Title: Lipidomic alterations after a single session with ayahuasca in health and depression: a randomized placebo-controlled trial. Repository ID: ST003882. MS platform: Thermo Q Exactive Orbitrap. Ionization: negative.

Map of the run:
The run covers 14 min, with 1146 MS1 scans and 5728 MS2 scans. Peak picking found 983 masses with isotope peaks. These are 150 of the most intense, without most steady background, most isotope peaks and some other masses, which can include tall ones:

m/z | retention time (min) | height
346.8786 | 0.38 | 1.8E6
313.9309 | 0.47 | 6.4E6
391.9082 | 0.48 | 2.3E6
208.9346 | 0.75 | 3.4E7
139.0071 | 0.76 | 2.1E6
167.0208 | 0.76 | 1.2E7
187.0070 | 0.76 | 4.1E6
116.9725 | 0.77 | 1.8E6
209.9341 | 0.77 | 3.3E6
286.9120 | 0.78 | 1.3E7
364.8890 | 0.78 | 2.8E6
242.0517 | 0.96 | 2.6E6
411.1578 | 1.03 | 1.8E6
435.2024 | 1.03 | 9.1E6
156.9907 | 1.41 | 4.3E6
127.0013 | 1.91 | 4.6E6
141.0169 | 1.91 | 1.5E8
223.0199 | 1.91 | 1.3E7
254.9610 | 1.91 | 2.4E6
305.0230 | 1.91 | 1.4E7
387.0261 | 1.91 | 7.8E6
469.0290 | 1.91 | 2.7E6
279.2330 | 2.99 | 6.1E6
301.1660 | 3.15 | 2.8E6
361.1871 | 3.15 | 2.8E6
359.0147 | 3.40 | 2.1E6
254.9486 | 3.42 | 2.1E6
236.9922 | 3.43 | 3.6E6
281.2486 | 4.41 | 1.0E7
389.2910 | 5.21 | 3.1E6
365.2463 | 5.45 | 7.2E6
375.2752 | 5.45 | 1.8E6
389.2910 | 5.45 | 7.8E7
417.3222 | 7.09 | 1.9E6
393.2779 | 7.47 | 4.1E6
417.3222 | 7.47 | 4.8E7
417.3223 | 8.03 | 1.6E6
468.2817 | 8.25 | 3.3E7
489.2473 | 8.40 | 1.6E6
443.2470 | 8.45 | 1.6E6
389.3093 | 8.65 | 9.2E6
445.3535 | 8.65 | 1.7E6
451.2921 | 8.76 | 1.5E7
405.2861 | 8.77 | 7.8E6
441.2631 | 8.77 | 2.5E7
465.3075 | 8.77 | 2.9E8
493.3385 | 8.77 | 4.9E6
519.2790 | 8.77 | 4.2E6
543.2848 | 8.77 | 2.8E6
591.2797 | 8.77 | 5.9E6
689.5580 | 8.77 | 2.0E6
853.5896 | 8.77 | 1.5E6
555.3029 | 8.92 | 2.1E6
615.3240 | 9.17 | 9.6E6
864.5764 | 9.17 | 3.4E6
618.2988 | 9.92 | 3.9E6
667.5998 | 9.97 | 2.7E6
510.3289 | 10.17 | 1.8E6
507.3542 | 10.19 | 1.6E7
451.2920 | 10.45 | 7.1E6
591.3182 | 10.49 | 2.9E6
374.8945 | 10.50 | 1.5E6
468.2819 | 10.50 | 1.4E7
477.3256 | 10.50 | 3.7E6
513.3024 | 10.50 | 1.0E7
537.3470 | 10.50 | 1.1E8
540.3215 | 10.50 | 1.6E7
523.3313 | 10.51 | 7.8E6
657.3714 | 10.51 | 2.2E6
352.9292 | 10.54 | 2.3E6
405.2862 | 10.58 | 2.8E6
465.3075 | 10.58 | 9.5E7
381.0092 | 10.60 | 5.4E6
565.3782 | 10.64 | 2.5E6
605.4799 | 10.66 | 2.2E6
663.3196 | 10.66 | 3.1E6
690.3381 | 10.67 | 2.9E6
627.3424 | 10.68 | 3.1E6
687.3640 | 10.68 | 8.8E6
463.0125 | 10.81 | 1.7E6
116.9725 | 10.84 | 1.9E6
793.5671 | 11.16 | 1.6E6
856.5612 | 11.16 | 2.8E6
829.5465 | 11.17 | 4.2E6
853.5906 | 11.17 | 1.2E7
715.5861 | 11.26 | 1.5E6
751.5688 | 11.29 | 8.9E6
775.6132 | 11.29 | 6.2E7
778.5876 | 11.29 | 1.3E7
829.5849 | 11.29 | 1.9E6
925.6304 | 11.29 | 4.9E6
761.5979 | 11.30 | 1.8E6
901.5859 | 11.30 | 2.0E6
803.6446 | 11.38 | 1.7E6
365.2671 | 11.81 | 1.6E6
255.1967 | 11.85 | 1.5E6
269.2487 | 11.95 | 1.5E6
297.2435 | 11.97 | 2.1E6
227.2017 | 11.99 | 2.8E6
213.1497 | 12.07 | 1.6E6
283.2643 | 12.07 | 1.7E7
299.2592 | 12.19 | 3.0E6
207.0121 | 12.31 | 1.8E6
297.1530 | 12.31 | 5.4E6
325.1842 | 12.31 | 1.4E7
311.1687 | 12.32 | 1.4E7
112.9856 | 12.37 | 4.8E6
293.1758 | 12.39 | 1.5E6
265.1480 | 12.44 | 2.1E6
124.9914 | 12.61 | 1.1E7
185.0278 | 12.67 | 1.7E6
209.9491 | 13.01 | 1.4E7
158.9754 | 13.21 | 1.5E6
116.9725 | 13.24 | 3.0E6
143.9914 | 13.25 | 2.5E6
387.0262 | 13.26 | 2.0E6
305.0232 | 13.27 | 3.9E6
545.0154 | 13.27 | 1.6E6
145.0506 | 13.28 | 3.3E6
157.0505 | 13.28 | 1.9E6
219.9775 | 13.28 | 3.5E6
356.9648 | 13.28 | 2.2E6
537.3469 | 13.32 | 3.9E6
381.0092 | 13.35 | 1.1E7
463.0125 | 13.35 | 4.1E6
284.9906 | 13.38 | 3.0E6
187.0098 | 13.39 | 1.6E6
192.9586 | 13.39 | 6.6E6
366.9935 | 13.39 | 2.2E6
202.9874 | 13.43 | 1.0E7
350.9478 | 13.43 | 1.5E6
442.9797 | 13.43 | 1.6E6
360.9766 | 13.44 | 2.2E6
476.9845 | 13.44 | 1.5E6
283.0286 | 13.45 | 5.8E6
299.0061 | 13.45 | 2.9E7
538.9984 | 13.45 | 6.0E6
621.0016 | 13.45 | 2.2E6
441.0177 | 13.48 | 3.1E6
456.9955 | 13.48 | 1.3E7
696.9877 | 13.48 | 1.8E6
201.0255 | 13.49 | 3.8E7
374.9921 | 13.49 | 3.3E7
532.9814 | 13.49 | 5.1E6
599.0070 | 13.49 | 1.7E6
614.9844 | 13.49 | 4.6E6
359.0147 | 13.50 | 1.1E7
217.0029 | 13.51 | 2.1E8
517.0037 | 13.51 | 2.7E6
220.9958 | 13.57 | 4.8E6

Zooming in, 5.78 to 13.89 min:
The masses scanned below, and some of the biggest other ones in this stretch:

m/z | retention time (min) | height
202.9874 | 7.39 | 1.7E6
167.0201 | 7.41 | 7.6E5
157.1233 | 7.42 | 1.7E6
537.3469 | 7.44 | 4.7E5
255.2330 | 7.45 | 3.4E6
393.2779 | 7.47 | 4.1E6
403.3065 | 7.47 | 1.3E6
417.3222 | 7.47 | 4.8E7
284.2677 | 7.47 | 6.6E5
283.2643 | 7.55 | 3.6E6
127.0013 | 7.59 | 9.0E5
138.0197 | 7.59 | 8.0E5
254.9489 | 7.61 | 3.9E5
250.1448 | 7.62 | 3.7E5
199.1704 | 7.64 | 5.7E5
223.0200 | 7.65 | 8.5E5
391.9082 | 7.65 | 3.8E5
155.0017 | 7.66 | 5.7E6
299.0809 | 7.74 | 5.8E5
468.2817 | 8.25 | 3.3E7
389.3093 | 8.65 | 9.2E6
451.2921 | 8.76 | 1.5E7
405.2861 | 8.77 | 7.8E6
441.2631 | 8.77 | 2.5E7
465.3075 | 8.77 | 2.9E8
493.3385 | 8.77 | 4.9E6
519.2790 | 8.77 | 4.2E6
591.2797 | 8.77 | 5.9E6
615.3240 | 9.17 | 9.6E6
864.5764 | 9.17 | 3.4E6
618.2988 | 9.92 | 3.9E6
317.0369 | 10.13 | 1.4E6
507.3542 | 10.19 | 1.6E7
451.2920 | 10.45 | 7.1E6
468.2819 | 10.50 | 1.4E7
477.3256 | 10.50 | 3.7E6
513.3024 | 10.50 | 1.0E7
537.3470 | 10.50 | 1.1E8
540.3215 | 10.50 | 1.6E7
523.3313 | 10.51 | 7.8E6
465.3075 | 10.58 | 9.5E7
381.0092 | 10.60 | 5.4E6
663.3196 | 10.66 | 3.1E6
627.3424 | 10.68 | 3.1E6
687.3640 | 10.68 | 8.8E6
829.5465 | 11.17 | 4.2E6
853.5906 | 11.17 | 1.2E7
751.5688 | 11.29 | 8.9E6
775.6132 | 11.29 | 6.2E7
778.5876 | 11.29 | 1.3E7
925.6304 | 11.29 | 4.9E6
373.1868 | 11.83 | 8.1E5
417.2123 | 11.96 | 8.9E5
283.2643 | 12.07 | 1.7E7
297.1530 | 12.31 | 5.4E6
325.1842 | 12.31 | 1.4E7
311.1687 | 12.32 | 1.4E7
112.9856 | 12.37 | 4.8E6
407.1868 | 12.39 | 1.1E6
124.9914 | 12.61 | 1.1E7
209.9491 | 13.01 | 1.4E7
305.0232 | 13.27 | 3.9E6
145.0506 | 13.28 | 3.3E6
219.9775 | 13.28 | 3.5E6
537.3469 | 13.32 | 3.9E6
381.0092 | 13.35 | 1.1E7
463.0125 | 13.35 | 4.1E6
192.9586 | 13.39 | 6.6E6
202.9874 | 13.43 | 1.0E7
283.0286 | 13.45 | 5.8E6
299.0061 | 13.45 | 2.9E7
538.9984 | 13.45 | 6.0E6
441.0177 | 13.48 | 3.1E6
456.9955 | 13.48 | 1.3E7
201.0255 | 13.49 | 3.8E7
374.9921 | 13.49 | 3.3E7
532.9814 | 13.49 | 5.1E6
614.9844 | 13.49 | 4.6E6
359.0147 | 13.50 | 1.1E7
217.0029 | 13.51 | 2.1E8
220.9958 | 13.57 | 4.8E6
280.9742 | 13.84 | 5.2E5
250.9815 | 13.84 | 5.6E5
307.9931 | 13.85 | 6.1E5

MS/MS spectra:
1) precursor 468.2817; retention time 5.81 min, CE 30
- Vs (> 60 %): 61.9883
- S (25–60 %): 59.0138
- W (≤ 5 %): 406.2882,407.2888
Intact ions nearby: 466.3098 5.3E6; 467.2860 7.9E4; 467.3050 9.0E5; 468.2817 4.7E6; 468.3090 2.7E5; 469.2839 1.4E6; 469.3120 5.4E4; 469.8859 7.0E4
Low-mass fragments fit 59.0138 C2H3O2-. Ranked ion formulas (unconfirmed): C21H42NO10- 0.89.

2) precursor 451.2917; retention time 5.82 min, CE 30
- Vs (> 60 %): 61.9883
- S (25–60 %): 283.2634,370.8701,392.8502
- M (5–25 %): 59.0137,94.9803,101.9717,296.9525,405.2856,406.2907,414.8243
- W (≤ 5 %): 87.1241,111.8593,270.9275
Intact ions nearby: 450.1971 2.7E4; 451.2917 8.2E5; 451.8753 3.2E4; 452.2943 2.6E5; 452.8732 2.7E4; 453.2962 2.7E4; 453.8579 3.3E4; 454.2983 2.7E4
Neutral losses: CH2O2 to 405.2856. Low-mass fragments fit 59.0137 C2H3O2-.

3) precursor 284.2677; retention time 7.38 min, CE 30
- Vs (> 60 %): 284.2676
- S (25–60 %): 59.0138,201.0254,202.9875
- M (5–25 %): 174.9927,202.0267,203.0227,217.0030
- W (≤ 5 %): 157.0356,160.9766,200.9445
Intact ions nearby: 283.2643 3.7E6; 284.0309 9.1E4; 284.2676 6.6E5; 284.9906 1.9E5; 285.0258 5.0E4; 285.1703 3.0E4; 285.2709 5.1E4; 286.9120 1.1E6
Ion formula C18H35O2-; adduct and structure open. What was isolated is the M+1 isotope of that ion.

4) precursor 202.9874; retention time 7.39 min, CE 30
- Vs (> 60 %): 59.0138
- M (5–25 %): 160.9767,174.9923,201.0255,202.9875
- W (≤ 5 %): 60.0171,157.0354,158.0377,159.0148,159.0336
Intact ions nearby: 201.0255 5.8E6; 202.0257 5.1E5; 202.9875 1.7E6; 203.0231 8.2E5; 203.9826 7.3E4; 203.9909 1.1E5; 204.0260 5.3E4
Neutral losses: CO to 174.9923. Low-mass fragments fit 59.0138 C2H3O2-. Ranked ion formulas (unconfirmed): C3H9O6P2- 0.11.

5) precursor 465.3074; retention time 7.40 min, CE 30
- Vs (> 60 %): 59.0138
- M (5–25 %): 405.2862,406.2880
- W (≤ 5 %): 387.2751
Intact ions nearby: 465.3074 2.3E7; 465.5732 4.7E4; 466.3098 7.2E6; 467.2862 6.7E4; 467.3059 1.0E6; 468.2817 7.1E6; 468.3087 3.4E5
Neutral losses: C2H4O2 to 405.2862. Ranked ion formulas (unconfirmed): C23H45O9- 0.85. Assuming C23H45O9-: assigned ions: 405.2862 C21H41O7-, 59.0138 C2H3O2-.

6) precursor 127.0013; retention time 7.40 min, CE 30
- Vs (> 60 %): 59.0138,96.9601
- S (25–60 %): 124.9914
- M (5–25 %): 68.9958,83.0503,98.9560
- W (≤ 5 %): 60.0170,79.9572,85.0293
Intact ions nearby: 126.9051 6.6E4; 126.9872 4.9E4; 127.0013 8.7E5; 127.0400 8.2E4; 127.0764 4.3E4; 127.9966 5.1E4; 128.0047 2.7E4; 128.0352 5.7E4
Low-mass fragments fit 59.0138 C2H3O2-.

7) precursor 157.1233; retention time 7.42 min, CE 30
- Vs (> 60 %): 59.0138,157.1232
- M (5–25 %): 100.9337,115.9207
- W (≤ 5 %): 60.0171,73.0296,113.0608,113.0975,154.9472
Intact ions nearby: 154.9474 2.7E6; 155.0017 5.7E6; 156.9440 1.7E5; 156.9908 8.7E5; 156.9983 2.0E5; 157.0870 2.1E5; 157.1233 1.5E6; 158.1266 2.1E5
Tentatively Heptyl acetate, CCCCCCCOC(C)=O (C9H18O2, [M-H]-). Estimated probability 0.66. Likely class: Carboxylic acids and derivatives. The spectrum may be mixed.
Peaks:
  m/z 59.0138 C2H3O2- (C7H14 lost)
  m/z 157.1232 C9H17O2- (precursor)
Structure candidates for C9H18O2 [M-H]-, most likely first:
  0.66 Heptyl acetate, CCCCCCCOC(C)=O
  0.34 not listed

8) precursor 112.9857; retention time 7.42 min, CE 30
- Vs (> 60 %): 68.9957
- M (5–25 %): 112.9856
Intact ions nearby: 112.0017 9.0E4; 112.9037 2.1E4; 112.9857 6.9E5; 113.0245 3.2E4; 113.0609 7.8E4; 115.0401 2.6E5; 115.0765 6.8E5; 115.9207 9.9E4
Likely Trifluoroacetic acid, O=C(O)C(F)(F)F (C2HF3O2, [M-H]-). Estimated probability 0.77. Likely class: Carboxylic acids and derivatives. This scan alone may not settle the call.
Peaks:
  m/z 68.9957 CF3- (CO2 lost)
  m/z 112.9856 C2F3O2- (precursor)
Structure candidates for C2HF3O2 [M-H]-, most likely first:
  0.77 Trifluoroacetic acid, O=C(O)C(F)(F)F
  0.23 not listed

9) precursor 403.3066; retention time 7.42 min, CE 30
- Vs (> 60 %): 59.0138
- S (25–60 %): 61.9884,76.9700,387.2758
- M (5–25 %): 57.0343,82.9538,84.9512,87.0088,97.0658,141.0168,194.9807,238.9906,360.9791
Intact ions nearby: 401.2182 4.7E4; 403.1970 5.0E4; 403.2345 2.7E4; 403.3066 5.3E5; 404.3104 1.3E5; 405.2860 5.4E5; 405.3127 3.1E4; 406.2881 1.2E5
Low-mass fragments fit 97.0658 C6H9O-, 87.0088 C3H3O3-, 59.0138 C2H3O2-, 57.0343 C3H5O-.

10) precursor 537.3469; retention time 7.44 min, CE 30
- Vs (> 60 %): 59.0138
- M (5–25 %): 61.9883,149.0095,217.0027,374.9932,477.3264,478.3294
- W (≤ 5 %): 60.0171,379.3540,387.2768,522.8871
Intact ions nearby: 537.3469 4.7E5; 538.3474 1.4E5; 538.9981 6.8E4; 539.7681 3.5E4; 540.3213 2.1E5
Neutral losses: C2H4O2 to 477.3264. Low-mass fragments fit 59.0138 C2H3O2-.

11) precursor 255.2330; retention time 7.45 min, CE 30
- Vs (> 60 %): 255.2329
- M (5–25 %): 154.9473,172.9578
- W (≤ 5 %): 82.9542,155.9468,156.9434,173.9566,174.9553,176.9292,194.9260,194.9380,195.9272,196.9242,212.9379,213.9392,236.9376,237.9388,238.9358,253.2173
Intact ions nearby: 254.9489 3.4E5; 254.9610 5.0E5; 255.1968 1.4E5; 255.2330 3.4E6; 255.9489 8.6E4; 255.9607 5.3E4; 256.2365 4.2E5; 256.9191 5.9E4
Ion formula C16H31O2-; adduct and structure open.

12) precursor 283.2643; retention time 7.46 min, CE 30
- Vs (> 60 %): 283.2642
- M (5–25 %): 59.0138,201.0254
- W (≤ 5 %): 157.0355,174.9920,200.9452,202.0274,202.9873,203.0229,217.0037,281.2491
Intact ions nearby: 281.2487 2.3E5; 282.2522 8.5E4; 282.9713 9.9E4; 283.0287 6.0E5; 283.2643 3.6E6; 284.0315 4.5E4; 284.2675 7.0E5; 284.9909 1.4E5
C18H35O2-; most likely C18H36O2 as [M-H]-. No structure assigned.

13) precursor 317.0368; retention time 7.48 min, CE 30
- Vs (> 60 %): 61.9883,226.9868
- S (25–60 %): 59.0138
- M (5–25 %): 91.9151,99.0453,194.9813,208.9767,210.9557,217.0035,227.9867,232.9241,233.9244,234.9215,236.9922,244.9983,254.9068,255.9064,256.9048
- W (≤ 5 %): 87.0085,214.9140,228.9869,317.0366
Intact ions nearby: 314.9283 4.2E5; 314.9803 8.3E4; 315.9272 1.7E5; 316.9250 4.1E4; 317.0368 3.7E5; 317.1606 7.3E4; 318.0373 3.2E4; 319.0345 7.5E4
Likely inorganic or metal-containing ion. Estimated probability 0.80.

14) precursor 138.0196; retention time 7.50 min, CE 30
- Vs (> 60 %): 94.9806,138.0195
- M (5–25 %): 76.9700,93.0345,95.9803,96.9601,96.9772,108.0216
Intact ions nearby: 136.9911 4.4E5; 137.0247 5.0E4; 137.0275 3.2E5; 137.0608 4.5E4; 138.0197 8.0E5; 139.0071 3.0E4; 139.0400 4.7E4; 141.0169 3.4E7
Ion formula C6H4NO3-; adduct and structure open.

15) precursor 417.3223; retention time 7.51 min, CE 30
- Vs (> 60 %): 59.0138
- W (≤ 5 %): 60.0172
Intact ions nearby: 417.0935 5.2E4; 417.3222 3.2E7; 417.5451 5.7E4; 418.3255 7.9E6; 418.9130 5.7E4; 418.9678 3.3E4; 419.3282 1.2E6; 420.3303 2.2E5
Ion formula C23H45O6-; adduct and structure open. This scan alone may not settle the call. Estimated probability 0.96.
Peaks:
  m/z 59.0138 C2H3O2-

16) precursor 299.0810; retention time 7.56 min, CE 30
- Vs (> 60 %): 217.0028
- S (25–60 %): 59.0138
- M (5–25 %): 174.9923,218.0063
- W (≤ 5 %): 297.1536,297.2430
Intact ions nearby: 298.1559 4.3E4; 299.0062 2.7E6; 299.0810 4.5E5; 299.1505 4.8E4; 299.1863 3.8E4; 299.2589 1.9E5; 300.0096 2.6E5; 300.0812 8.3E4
Ranked ion formulas (unconfirmed): C10H19O8S- 0.80. Assuming C10H19O8S-: fragment formulas: 217.0028 C4H9O8S-, 174.9923 C2H7O7S-, 59.0138 C2H3O2-. The spectrum may be mixed.

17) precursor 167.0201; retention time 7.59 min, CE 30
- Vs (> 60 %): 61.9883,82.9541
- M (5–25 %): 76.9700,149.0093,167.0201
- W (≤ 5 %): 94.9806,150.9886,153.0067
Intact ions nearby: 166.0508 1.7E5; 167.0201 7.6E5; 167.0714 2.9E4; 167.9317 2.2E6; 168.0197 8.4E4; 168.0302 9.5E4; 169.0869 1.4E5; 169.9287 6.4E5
Reads as magnesium adduct ion (MgC3H10NO3Cl-). Estimated probability 0.72.

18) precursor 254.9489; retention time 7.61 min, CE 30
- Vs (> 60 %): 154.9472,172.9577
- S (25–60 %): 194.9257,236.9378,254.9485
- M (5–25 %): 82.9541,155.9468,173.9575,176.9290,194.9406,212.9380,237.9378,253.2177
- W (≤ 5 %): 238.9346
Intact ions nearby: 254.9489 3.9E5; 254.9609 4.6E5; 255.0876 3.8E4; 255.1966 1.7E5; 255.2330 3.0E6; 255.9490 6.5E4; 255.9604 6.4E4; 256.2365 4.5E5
Likely inorganic or metal-containing ion. Estimated probability 0.80. The spectrum may be mixed.

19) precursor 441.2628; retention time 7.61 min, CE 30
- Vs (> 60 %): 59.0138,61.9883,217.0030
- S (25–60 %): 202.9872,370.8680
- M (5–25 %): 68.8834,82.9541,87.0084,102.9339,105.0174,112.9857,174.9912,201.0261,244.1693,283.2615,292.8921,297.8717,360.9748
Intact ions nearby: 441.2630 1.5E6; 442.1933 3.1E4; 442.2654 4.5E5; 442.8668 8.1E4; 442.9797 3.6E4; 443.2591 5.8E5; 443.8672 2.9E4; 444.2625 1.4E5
Low-mass fragments fit 87.0084 C3H3O3-, 59.0138 C2H3O2-.

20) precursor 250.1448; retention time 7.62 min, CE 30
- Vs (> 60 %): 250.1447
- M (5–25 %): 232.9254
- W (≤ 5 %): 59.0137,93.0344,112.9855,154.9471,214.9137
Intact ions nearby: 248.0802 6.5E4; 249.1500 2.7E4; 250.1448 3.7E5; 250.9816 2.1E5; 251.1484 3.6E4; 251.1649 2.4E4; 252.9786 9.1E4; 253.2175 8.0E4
Low-mass fragments fit 93.0344 C6H5O-, 59.0137 C2H3O2-. Possible markers: 93.0344 (phenolate).

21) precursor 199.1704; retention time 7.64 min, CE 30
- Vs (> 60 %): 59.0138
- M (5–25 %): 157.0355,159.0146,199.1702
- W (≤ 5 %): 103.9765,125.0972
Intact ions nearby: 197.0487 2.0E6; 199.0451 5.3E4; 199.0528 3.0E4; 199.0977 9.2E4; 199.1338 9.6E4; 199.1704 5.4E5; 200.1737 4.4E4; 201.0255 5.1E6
C12H23O2-; most likely C12H24O2 as [M-H]-. No structure assigned. Estimated probability 0.72.
Peaks:
  m/z 59.0138 C2H3O2-
  m/z 199.1702 C12H23O2- (precursor)

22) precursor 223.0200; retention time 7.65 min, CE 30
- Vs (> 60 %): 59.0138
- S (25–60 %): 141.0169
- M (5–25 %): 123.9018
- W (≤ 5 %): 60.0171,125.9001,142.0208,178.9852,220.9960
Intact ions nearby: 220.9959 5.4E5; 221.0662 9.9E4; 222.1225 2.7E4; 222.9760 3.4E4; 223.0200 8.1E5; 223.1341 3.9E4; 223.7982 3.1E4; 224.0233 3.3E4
Reads as salt cluster ion (C6H9O6Na2-). Estimated probability 0.97.

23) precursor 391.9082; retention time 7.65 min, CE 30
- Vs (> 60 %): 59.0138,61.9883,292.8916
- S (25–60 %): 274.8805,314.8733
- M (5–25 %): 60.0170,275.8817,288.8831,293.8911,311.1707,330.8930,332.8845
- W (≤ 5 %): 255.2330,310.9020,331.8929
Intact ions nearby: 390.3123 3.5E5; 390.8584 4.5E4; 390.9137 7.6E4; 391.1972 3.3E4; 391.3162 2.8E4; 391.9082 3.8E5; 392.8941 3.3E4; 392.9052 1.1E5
Likely inorganic or metal-containing ion. Estimated probability 0.80.

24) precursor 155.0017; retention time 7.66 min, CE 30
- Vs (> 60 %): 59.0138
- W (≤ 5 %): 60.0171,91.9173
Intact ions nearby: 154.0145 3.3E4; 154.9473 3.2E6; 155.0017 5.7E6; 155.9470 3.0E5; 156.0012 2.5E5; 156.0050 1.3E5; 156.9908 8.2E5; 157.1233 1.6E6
Low-mass fragments fit 59.0138 C2H3O2-. Ranked ion formulas (unconfirmed): C3H7O5S- 0.78; C5H4N2O2P- 0.11. If right, neutral C3H8O5S, [M-H]-.

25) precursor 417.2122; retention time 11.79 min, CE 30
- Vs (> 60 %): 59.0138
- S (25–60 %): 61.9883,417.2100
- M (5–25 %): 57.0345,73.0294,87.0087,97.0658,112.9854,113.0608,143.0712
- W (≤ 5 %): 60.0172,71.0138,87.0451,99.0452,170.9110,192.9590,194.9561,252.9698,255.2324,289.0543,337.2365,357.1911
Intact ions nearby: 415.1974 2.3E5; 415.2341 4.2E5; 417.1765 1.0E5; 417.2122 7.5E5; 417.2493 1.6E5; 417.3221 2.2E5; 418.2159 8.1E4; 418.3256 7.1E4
Low-mass fragments fit 143.0712 C7H11O3-, 113.0608 C6H9O2-, 97.0658 C6H9O-, 87.0087 C3H3O3-, 73.0294 C3H5O2-, 59.0138 C2H3O2-, 57.0345 C3H5O-.

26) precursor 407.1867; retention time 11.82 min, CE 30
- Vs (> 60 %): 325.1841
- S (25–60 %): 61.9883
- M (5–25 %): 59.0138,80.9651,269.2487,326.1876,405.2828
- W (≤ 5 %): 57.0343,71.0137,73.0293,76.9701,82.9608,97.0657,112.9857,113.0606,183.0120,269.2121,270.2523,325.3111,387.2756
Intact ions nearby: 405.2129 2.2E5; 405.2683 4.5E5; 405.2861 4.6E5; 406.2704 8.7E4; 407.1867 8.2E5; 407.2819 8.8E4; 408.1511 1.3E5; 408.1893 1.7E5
Likely metal adduct ion. Estimated probability 0.52.

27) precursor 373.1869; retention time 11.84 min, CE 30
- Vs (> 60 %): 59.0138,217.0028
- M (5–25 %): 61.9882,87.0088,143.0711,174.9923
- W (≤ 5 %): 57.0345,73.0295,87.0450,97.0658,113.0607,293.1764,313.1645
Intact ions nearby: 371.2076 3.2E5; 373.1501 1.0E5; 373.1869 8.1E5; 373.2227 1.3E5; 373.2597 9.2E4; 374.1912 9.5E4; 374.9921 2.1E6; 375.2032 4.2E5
Ion formula probably C18H29O8-. The call may need more than this one scan. Some main peaks are unassigned, so the spectrum may be mixed.

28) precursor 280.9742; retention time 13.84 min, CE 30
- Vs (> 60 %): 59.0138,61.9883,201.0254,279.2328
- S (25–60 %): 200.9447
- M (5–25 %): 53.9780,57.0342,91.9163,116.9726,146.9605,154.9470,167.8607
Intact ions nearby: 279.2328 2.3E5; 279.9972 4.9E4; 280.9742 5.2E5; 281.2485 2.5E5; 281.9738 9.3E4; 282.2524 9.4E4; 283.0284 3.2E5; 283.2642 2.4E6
Low-mass fragments fit 59.0138 C2H3O2-, 57.0342 C3H5O-.

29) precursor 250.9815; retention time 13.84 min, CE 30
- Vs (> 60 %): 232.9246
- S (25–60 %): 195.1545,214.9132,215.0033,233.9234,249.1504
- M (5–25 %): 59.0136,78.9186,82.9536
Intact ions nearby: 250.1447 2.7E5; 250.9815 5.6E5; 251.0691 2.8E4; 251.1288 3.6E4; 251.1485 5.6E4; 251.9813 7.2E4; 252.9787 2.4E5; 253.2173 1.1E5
Likely inorganic or metal-containing ion. Estimated probability 0.80.

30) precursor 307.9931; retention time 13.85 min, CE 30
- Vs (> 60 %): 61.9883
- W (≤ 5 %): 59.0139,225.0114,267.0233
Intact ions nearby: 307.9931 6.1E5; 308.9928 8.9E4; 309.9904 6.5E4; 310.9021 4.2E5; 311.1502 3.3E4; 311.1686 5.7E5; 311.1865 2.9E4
Ranked ion formulas (unconfirmed): C13H11BrNO3- 0.38; C11H12Cl2NO3S- 0.10.

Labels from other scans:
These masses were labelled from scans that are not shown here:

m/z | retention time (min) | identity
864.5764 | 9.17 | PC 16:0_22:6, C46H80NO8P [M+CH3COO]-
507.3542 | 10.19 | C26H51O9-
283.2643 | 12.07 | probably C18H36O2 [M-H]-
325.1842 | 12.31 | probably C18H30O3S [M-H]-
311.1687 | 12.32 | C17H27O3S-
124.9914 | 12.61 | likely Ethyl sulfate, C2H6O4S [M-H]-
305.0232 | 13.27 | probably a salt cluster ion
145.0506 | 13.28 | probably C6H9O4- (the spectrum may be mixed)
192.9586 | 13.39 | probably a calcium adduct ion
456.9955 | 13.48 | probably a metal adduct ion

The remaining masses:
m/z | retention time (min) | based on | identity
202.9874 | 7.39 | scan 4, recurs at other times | not assigned (perhaps background, or a peak's tail)
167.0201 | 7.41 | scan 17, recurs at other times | probably a magnesium adduct ion (perhaps background, or a peak's tail)
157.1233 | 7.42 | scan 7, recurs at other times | tentatively Heptyl acetate, C9H18O2 [M-H]- (the spectrum may be mixed) (perhaps background, or a peak's tail)
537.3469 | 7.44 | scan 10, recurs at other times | not assigned (perhaps background, or a peak's tail)
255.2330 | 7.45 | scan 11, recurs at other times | probably C16H31O2- (perhaps background, or a peak's tail)
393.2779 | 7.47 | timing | probably [M+Cl]- of the molecule that gives 417.3222 (C21H42O4)
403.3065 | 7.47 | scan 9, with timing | probably [M+HCOO]- of the molecule that gives 417.3222 (C21H42O4)
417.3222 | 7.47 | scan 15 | probably C23H45O6-, which with 403.3065 and 393.2779 fits [M+CH3COO]- of C21H42O4
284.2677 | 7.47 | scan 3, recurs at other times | perhaps an isotope peak of C18H35O2- (perhaps background, or a peak's tail)
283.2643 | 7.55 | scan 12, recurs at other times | probably C18H36O2 [M-H]- (perhaps background, or a peak's tail)
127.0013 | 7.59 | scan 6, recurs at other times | not assigned (perhaps background, or a peak's tail)
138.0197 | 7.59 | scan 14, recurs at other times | probably C6H4NO3- (perhaps background, or a peak's tail)
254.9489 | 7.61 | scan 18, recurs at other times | probably an inorganic or metal-containing ion (perhaps background, or a peak's tail)
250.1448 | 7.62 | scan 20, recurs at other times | not assigned (perhaps background, or a peak's tail)
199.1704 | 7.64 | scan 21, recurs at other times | probably C12H24O2 [M-H]- (perhaps background, or a peak's tail)
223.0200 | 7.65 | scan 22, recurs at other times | probably a salt cluster ion (perhaps background, or a peak's tail)
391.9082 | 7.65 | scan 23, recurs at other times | probably an inorganic or metal-containing ion (perhaps background, or a peak's tail)
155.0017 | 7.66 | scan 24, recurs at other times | not assigned (perhaps background, or a peak's tail)
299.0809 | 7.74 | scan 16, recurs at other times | not assigned (perhaps background, or a peak's tail)
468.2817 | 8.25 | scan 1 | not assigned
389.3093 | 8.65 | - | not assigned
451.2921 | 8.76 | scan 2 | not assigned
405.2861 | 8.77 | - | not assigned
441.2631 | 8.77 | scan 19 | not assigned
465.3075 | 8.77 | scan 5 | not assigned
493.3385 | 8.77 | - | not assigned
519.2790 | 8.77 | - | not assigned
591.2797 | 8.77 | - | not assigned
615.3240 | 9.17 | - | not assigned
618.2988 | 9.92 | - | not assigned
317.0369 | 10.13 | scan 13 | probably an inorganic or metal-containing ion
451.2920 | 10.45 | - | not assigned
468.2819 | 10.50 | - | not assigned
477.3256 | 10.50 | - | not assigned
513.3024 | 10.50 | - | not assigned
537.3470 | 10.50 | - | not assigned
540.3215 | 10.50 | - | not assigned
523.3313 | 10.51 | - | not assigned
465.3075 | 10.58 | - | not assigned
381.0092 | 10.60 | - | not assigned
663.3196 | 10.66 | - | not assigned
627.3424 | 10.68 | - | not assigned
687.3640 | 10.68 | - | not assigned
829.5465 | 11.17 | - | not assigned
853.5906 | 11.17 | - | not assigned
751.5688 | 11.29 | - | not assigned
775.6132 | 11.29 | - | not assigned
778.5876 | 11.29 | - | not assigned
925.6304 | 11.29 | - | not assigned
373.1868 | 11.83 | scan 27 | tentatively C18H29O8- (the spectrum may be mixed)
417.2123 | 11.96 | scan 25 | not assigned
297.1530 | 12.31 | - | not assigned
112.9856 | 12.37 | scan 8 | likely Trifluoroacetic acid, C2HF3O2 [M-H]-, usually a lab contaminant
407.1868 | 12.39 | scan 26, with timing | probably [M-H+CH3COONa]- of the molecule that gives 325.1842 (C18H30O3S)
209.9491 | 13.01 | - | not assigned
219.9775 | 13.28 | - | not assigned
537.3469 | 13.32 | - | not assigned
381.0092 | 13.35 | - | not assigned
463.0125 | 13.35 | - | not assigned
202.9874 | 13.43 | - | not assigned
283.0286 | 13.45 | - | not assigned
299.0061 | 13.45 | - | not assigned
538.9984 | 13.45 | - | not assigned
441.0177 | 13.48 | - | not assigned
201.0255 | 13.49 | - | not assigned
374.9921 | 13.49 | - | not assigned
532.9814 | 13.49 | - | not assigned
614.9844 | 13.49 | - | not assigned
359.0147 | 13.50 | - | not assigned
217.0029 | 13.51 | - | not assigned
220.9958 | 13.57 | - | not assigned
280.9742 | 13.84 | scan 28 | not assigned
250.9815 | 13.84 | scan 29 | probably an inorganic or metal-containing ion
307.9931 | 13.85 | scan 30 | not assigned

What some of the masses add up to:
- At 7.47 min, 3 masses probably come from one molecule, C21H42O4: 417.3222 [M+CH3COO]-, 403.3065 [M+HCOO]- and 393.2779 [M+Cl]-.
- At 12.31 min, 2 masses probably come from one molecule, C18H30O3S: 325.1842 [M-H]- and 407.1868 [M-H+CH3COONa]-.